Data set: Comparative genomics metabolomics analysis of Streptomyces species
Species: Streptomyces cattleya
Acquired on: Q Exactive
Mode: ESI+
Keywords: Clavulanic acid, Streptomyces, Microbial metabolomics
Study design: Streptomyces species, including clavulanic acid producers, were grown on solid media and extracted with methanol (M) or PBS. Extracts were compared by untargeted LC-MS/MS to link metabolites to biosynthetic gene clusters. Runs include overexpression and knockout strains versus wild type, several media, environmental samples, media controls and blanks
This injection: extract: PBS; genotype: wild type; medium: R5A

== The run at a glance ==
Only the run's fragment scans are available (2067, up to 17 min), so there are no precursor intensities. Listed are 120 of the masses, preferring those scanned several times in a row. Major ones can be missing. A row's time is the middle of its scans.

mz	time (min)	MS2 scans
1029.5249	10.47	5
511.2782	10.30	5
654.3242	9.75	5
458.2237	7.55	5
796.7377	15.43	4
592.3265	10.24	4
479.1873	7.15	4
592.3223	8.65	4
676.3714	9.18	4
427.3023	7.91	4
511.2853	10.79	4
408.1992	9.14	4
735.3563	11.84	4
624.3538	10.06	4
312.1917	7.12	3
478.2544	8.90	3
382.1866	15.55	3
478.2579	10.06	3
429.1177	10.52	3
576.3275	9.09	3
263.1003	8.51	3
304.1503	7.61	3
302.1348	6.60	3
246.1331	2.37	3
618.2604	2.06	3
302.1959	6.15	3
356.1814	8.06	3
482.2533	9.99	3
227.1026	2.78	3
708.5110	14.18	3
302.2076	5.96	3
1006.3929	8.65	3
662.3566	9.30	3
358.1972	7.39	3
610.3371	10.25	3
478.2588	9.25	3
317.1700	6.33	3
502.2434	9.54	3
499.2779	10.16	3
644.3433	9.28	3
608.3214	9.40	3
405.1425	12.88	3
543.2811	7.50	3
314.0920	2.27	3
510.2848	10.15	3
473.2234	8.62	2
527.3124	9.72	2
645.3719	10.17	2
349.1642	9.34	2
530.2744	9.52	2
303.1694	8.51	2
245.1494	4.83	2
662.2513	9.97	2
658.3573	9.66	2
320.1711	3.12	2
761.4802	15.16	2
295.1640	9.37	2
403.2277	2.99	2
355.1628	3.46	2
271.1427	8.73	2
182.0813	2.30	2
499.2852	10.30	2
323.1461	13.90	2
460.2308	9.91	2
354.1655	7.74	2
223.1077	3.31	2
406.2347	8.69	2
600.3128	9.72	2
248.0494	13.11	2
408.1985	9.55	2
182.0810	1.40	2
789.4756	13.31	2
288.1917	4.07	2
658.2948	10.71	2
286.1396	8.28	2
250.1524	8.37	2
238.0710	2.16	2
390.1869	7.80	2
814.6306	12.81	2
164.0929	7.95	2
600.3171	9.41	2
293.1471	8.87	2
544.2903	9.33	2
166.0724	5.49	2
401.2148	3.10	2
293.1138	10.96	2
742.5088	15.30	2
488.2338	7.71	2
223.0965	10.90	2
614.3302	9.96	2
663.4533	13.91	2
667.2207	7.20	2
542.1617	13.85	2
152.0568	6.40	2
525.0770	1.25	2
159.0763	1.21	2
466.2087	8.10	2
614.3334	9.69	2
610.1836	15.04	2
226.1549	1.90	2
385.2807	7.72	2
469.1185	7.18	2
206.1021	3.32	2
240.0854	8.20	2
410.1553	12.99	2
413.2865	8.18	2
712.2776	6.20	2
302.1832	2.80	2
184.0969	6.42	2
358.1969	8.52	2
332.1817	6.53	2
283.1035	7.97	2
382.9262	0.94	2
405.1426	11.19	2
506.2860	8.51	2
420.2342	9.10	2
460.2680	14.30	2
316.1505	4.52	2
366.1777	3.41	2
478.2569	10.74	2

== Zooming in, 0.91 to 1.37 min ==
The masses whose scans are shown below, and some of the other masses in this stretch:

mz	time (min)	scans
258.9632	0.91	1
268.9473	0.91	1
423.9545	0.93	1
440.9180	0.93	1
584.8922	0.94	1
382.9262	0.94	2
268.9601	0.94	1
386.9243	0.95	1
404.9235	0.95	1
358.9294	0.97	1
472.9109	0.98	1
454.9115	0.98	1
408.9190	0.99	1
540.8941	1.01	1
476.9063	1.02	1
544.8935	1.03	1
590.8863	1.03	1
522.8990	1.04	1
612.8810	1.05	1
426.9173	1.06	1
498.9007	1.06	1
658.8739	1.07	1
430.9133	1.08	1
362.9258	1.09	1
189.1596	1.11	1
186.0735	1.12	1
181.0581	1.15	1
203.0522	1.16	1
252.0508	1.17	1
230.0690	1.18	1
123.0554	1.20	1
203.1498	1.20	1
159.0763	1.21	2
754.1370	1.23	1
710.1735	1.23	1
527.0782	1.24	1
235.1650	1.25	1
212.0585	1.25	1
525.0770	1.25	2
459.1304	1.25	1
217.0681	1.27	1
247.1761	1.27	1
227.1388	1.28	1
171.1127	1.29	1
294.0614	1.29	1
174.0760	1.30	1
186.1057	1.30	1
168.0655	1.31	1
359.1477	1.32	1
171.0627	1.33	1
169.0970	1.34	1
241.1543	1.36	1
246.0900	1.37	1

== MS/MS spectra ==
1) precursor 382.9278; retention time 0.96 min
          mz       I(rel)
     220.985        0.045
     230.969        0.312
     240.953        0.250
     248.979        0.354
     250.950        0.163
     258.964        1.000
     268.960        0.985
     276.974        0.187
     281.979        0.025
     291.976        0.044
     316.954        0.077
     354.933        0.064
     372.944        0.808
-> Likely inorganic or metal-containing ion. (p = 0.80)

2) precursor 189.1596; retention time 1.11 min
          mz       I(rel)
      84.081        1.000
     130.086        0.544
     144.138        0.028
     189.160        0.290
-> Ion formula C9H21N2O2+; adduct and structure open. (p = 1.00).
Peak assignments:
- 84.081 C5H10N+
- 130.086 C6H12NO2+ (loss of C3H9N)
- 189.160 C9H21N2O2+ (precursor)

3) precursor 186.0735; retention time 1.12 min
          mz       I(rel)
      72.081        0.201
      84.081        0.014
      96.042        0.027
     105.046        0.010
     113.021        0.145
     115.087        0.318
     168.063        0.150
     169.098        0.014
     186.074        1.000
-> Tentative composition C6H13NNaO4+. (p = 0.66).
Peak assignments:
- 72.081 C4H10N+
- 84.081 C5H10N+
- 96.042 C3H7NNaO+ (loss of C3H6O3)
- 113.021 C3H6NaO3+ (loss of C3H7NO)
- 168.063 C6H11NNaO3+ (loss of H2O)
- 186.074 C6H13NNaO4+ (precursor)

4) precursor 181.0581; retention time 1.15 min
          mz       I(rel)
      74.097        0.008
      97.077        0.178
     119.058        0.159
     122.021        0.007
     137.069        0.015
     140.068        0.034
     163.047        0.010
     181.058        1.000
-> Tentative composition C6H10N2NaO3+. (p = 0.66).
Peak assignments:
- 97.077 C5H9N2+ (loss of CHNaO3)
- 119.058 C5H8N2Na+ (loss of CH2O3)
- 137.069 C5H10N2NaO+ (loss of CO2)
- 163.047 C6H8N2NaO2+ (loss of H2O)
- 181.058 C6H10N2NaO3+ (precursor)
Candidates for C6H10N2O3 [M+Na]+, with the chance of each:
- 5-hydroxyectoine, CC1=NC(C(=O)O)C(O)CN1, p=25%
- 3-hydroxy-5-imino-1-methylpyrrolidine-2-carboxylic acid, CN1C(=N)CC(O)C1C(=O)O, p=5%
- CC1=NCCC(OC(=O)O)N1, p=4%
- not listed, p=66%

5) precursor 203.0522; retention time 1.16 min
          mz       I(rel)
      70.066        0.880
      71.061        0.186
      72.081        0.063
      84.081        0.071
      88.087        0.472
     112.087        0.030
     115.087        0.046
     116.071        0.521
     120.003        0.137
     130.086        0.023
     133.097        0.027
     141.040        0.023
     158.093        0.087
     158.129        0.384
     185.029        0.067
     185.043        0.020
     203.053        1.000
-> No confident match or formula.

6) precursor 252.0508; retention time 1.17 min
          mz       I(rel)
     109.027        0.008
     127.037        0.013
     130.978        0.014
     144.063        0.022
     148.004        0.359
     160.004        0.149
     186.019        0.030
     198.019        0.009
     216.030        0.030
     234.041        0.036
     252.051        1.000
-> Ion formula C6H15NNaO6S+; adduct and structure open. (p = 1.00).
Peak assignments:
- 144.063 C4H11NNaO3+
- 148.004 C2H7NNaO3S+
- 160.004 C3H7NNaO3S+ (loss of C3H8O3)
- 234.041 C6H13NNaO5S+ (loss of H2O)
- 252.051 C6H15NNaO6S+ (precursor)

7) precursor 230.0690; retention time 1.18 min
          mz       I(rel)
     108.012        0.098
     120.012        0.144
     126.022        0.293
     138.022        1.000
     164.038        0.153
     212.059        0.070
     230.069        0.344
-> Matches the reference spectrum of TES. Formula C6H15NO6S, ion [M+H]+, structure O=S(=O)(O)CCNC(CO)(CO)CO.
Peak assignments:
- 108.012 C2H6NO2S+
- 120.012 C3H6NO2S+
- 126.022 C2H8NO3S+
- 138.022 C3H8NO3S+ (loss of C3H8O3)
- 164.038 C5H10NO3S+
- 212.059 C6H14NO5S+ (loss of H2O)
- 230.069 C6H16NO6S+ (precursor)

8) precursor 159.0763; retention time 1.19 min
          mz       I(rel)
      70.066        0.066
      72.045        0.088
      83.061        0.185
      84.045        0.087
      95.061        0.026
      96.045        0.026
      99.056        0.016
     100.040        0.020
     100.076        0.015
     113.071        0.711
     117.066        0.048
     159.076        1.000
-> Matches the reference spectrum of 5-hydroxyectoine. Formula C6H10N2O3, ion [M+H]+, structure CC1=NC(C(=O)O)C(O)CN1.
Peak assignments:
- 72.045 C3H6NO+ (loss of C3H5NO2)
- 83.061 C4H7N2+ (loss of C2H4O3)
- 84.045 C4H6NO+ (loss of C2H5NO2)
- 95.061 C5H7N2+ (loss of CH2O2 + H2O)
- 96.045 C5H6NO+ (loss of CH5NO2)
- 99.056 C4H7N2O+ (loss of C2H4O2)
- 100.040 C4H6NO2+ (loss of C2H5NO)
- 113.071 C5H9N2O+ (loss of CH2O2)
- 117.066 C4H9N2O2+ (loss of C2H2O)
- 159.076 C6H11N2O3+ (precursor)

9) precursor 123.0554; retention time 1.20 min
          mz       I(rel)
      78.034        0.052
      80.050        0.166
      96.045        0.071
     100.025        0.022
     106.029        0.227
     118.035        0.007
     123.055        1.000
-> Ion formula C6H7N2O+; adduct and structure open. A better scan would help confirm this. (p = 0.98).
Peak assignments:
- 78.034 C5H4N+ (loss of CH3NO)
- 80.050 C5H6N+ (loss of HNCO)
- 96.045 C5H6NO+ (loss of HCN)
- 106.029 C6H4NO+ (loss of NH3)
- 123.055 C6H7N2O+ (precursor)

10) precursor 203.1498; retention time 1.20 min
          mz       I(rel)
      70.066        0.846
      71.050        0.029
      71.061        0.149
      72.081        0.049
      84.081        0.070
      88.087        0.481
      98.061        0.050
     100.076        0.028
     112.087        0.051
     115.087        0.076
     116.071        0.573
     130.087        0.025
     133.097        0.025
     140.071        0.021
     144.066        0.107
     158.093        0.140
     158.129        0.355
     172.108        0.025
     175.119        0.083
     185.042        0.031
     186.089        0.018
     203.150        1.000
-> Tentatively Symmetric dimethylarginine, CN=C(NC)NCCCC(N)C(=O)O (C8H18N4O2, [M+H]+). (p = 0.52).
Peak assignments:
- 70.066 C4H8N+
- 71.061 C3H7N2+
- 72.081 C4H10N+
- 84.081 C5H10N+
- 88.087 C3H10N3+
- 98.061 C5H8NO+
- 112.087 C5H10N3+ (loss of C3H9NO2)
- 115.087 C5H11N2O+ (loss of C3H8N2O)
- 116.071 C5H10NO2+ (loss of C3H9N3)
- 158.093 C6H12N3O2+ (loss of C2H7N)
- 158.129 C7H16N3O+ (loss of CH3NO)
- 175.119 C6H15N4O2+ (loss of C2H4)
- 203.150 C8H19N4O2+ (precursor)
Candidates for C8H18N4O2 [M+H]+, with the chance of each:
- Symmetric dimethylarginine, CN=C(NC)NCCCC(N)C(=O)O, p=52%
- N,N-dimethylarginine, [H]N=C(NCCCC(N)C(=O)O)N(C)C, p=12%
- not listed, p=36%

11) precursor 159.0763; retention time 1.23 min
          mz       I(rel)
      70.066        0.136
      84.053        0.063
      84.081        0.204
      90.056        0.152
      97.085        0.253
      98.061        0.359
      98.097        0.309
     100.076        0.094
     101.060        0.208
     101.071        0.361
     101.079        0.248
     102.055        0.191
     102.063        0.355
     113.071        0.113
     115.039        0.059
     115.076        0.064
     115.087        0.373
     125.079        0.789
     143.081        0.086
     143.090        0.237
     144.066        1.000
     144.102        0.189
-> Ion formula C6H11N2O3+; adduct and structure open.

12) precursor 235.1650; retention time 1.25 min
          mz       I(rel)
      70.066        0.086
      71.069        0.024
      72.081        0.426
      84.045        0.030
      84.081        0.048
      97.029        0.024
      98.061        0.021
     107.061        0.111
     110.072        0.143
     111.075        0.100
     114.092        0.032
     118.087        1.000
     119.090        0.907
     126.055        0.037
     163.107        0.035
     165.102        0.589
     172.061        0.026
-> Tentative composition C10H23N2O4+. (p = 0.86).
Peak assignments:
- 70.066 C4H8N+
- 72.081 C4H10N+
- 84.081 C5H10N+
- 107.061 C6H7N2+
- 118.087 C5H12NO2+
- 165.102 C9H13N2O+

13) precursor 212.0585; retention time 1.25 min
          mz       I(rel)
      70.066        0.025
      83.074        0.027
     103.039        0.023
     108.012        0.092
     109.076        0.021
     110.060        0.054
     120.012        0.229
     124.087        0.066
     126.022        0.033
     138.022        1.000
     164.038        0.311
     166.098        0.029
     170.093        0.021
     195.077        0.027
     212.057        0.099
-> Likely formula C6H13NO5S ([M+H]+, ion C6H14NO5S+). (p = 0.83).
Peak assignments:
- 108.012 C2H6NO2S+
- 110.060 C6H8NO+
- 120.012 C3H6NO2S+ (loss of C3H8O3)
- 138.022 C3H8NO3S+ (loss of C3H6O2)
- 164.038 C5H10NO3S+ (loss of CH4O2)
- 212.057 C6H14NO5S+ (precursor)
Candidates for C6H15NO6S [M+H-H2O]+, with the chance of each:
- TES, O=S(=O)(O)CCNC(CO)(CO)CO, p=19%
- not listed, p=81%

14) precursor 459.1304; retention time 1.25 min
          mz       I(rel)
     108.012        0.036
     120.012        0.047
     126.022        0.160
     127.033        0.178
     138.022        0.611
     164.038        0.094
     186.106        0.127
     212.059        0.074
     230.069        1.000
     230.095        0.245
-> Tentative composition C12H31N2O12S2+. (p = 0.83). Likely class: Organic sulfonic acids and derivatives.
Peak assignments:
- 120.012 C3H6NO2S+
- 126.022 C2H8NO3S+
- 127.033 C5H7N2S+
- 138.022 C3H8NO3S+
- 164.038 C5H10NO3S+
- 212.059 C6H14NO5S+
- 230.069 C6H16NO6S+

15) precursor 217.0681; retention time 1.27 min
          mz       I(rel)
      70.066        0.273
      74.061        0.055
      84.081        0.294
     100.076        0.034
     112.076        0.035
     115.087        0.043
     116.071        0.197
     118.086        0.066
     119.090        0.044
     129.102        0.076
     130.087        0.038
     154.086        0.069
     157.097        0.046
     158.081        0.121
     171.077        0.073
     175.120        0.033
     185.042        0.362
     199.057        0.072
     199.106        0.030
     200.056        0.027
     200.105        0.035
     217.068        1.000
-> Losses from the precursor: H2O to 199.057, CH4O to 185.042. Fragments with one fitting formula: 171.077 C7H11N2O3+, 112.076 C6H10NO+.

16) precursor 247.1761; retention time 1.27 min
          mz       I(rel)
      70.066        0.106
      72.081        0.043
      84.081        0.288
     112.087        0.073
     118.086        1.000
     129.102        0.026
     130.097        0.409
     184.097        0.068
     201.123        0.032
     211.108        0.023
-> Candidate ion formulas, none certain: C10H23N4O3+ 0.56. The first would be C10H22N4O3 as [M+H]+. Assuming C10H23N4O3+: fragments: 130.097 C5H12N3O+, 118.086 C5H12NO2+, 112.087 C5H10N3+, 84.081 C5H10N+, 72.081 C4H10N+, 70.066 C4H8N+.

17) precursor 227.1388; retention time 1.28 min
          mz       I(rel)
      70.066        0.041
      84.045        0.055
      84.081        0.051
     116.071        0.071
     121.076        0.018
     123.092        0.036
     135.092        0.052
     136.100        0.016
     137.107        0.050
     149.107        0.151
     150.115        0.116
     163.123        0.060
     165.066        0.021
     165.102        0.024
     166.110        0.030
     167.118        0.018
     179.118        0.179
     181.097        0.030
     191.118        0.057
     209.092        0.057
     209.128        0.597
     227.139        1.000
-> Likely formula C11H18N2O3 ([M+H]+, ion C11H19N2O3+). (p = 0.93).
Peak assignments:
- 70.066 C4H8N+
- 84.045 C4H6NO+
- 84.081 C5H10N+
- 116.071 C5H10NO2+
- 123.092 C7H11N2+
- 135.092 C8H11N2+ (loss of C3H8O3)
- 137.107 C8H13N2+ (loss of C3H6O3)
- 149.107 C9H13N2+ (loss of C2H6O3)
- 150.115 C9H14N2+•
- 163.123 C10H15N2+ (loss of CH2O2 + H2O)
- 165.102 C9H13N2O+ (loss of C2H6O2)
- 179.118 C10H15N2O+ (loss of CH4O2)
- 181.097 C9H13N2O2+ (loss of C2H6O)
- 191.118 C11H15N2O+ (loss of 2 H2O)
- 209.128 C11H17N2O2+ (loss of H2O)
- 227.139 C11H19N2O3+ (precursor)

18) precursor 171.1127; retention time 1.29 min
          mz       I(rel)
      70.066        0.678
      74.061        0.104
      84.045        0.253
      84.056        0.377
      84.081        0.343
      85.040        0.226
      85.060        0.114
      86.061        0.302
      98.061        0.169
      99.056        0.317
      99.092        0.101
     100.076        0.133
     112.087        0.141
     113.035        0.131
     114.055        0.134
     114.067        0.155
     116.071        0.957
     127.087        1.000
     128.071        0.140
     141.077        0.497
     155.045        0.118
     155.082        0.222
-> Ion formula C8H15N2O2+; adduct and structure open. (p = 0.98).
Peak assignments:
- 70.066 C4H8N+
- 74.061 C3H8NO+ (loss of C5H7NO)
- 84.045 C4H6NO+ (loss of C4H9NO)
- 84.081 C5H10N+ (loss of C3H5NO2)
- 85.040 C3H5N2O+ (loss of C5H10O)
- 86.061 C4H8NO+ (loss of C4H7NO)
- 98.061 C5H8NO+ (loss of C3H7NO)
- 99.056 C4H7N2O+ (loss of C4H8O)
- 99.092 C5H11N2+ (loss of C3H4O2)
- 100.076 C5H10NO+ (loss of C3H5NO)
- 113.035 C4H5N2O2+ (loss of C4H10)
- 114.055 C5H8NO2+ (loss of C3H7N)
- 116.071 C5H10NO2+ (loss of C3H5N)
- 127.087 C6H11N2O+ (loss of C2H4O)
- 128.071 C6H10NO2+ (loss of C2H5N)
- 155.082 C7H11N2O2+ (loss of CH4)

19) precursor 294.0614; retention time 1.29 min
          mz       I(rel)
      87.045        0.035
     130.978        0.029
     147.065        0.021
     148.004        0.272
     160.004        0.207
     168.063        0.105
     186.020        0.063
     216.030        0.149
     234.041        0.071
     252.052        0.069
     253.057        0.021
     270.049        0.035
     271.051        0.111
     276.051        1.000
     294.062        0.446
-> Likely formula C8H17NO7S ([M+Na]+, ion C8H17NNaO7S+). (p = 0.99).
Peak assignments:
- 148.004 C2H7NNaO3S+
- 168.063 C6H11NNaO3+
- 186.020 C5H9NNaO3S+
- 216.030 C6H11NNaO4S+ (loss of C2H6O3)
- 234.041 C6H13NNaO5S+ (loss of C2H4O2)
- 252.052 C6H15NNaO6S+ (loss of C2H2O)
- 276.051 C8H15NNaO6S+ (loss of H2O)
- 294.062 C8H17NNaO7S+ (precursor)

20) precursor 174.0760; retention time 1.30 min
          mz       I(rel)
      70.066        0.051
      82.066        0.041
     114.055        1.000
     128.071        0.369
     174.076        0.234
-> Likely formula C7H11NO4 ([M+H]+, ion C7H12NO4+). (p = 0.87).
Peak assignments:
- 70.066 C4H8N+
- 82.066 C5H8N+ (loss of C2H4O4)
- 114.055 C5H8NO2+ (loss of C2H4O2)
- 128.071 C6H10NO2+ (loss of CH2O2)
- 174.076 C7H12NO4+ (precursor)

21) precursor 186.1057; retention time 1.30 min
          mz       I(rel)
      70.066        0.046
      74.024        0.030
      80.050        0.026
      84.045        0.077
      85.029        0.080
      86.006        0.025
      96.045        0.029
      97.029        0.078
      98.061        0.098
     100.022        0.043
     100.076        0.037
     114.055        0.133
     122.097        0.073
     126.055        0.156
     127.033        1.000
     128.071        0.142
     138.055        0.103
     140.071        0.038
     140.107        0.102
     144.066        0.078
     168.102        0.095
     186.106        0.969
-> Tentative composition C8H16N3S+. (p = 0.53).
Peak assignments:
- 70.066 C4H8N+
- 100.022 C4H6NS+ (loss of C4H10N2)
- 122.097 C8H12N+ (loss of H4N2S)
- 127.033 C5H7N2S+ (loss of C3H9N)
- 186.106 C8H16N3S+ (precursor)

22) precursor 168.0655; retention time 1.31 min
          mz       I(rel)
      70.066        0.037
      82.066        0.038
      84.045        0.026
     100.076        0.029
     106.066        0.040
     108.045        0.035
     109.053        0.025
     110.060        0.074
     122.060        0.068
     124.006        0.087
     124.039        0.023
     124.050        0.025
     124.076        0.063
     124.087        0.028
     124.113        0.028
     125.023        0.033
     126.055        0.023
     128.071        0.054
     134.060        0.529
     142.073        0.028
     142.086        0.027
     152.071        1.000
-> Ion formula C8H10NO3+; adduct and structure open.

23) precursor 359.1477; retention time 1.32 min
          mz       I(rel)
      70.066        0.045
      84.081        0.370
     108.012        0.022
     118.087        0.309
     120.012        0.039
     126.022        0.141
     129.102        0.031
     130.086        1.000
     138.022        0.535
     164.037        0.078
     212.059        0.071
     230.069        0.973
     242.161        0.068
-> Fragments with one fitting formula: 130.086 C6H12NO2+, 118.087 C5H12NO2+, 84.081 C5H10N+. Possible markers: 84.081 (lysine or pipecolate immonium).

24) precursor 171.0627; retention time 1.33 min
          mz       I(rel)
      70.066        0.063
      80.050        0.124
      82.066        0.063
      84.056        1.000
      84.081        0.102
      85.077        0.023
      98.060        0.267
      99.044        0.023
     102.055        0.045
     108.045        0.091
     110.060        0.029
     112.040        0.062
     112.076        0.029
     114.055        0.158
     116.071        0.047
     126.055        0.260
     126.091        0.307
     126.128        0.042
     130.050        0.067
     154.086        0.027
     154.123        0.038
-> Fragments with one fitting formula: 130.050 C5H8NO3+, 126.055 C6H8NO2+, 114.055 C5H8NO2+, 112.040 C5H6NO2+, 98.060 C5H8NO+.

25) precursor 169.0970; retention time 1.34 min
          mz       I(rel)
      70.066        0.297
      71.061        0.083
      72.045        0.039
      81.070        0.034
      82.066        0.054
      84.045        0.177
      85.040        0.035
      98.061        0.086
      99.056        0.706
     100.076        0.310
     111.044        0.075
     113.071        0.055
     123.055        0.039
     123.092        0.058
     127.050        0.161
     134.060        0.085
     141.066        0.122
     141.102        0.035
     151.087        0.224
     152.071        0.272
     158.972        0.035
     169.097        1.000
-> Likely formula C8H12N2O2 ([M+H]+, ion C8H13N2O2+). (p = 0.84).
Peak assignments:
- 70.066 C4H8N+ (loss of C4H5NO2)
- 71.061 C3H7N2+ (loss of C5H6O2)
- 72.045 C3H6NO+ (loss of C5H7NO)
- 81.070 C6H9+ (loss of C2H4N2O2)
- 82.066 C5H8N+ (loss of C3H5NO2)
- 84.045 C4H6NO+ (loss of C4H7NO)
- 85.040 C3H5N2O+ (loss of C5H8O)
- 98.061 C5H8NO+ (loss of C3H5NO)
- 99.056 C4H7N2O+ (loss of C4H6O)
- 100.076 C5H10NO+ (loss of C3H3NO)
- 111.044 C6H7O2+ (loss of C2H6N2)
- 113.071 C5H9N2O+ (loss of C3H4O)
- 123.055 C6H7N2O+ (loss of C2H6O)
- 123.092 C7H11N2+ (loss of CH2O2)
- 127.050 C5H7N2O2+ (loss of C3H6)
- 134.060 C8H8NO+ (loss of H2O + NH3)
- 141.066 C6H9N2O2+ (loss of C2H4)
- 141.102 C7H13N2O+ (loss of CO)
- 151.087 C8H11N2O+ (loss of H2O)
- 152.071 C8H10NO2+ (loss of NH3)
- 169.097 C8H13N2O2+ (precursor)

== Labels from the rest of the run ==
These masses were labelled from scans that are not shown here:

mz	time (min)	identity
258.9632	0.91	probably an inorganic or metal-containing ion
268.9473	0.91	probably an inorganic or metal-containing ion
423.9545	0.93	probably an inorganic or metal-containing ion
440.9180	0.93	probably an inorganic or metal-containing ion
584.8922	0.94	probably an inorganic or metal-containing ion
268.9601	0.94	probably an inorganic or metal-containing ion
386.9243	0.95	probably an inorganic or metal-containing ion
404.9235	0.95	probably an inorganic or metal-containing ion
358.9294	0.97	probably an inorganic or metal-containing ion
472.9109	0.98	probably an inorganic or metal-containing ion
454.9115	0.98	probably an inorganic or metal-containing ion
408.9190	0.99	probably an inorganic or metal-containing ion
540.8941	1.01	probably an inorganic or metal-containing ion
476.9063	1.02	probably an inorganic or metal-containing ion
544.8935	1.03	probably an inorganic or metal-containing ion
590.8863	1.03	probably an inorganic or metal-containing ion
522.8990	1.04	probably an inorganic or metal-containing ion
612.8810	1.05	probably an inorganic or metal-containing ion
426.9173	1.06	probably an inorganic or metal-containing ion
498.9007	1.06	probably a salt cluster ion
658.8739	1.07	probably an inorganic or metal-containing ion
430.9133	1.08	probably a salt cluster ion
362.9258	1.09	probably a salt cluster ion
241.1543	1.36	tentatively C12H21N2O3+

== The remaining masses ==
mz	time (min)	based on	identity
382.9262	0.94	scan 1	probably an inorganic or metal-containing ion
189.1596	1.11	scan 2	C9H21N2O2+
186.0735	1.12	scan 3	tentatively C6H13NNaO4+
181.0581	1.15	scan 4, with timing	probably [M+Na]+ of the molecule that gives 159.0763 (putatively 5-hydroxyectoine)
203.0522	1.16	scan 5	not assigned
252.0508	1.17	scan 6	C6H15NNaO6S+
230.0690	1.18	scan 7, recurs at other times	putatively TES, C6H15NO6S [M+H]+, usually a lab contaminant (perhaps background, or a peak's tail)
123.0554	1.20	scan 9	probably C6H7N2O+
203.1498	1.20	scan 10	tentatively Symmetric dimethylarginine, C8H18N4O2 [M+H]+
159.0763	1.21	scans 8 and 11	putatively 5-hydroxyectoine, C6H10N2O3 [M+H]+
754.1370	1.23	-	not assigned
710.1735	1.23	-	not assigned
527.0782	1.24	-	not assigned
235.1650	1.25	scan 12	tentatively C10H23N2O4+
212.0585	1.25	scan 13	probably C6H13NO5S [M+H]+
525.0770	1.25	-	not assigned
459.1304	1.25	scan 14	tentatively C12H31N2O12S2+
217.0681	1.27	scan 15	not assigned
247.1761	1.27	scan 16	not assigned
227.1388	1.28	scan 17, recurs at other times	probably C11H18N2O3 [M+H]+ (perhaps background, or a peak's tail)
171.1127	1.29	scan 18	C8H15N2O2+
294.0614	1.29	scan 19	probably C8H17NO7S [M+Na]+
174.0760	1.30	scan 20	probably C7H11NO4 [M+H]+
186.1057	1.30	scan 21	tentatively C8H16N3S+
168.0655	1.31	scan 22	probably C8H10NO3+
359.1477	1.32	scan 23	not assigned
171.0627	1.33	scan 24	not assigned
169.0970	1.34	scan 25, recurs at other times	probably C8H12N2O2 [M+H]+ (perhaps background, or a peak's tail)
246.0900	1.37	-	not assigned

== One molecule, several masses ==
- At 1.21 min, 2 masses probably come from one molecule, putatively 5-hydroxyectoine (C6H10N2O3): 159.0763 [M+H]+ and 181.0581 [M+Na]+.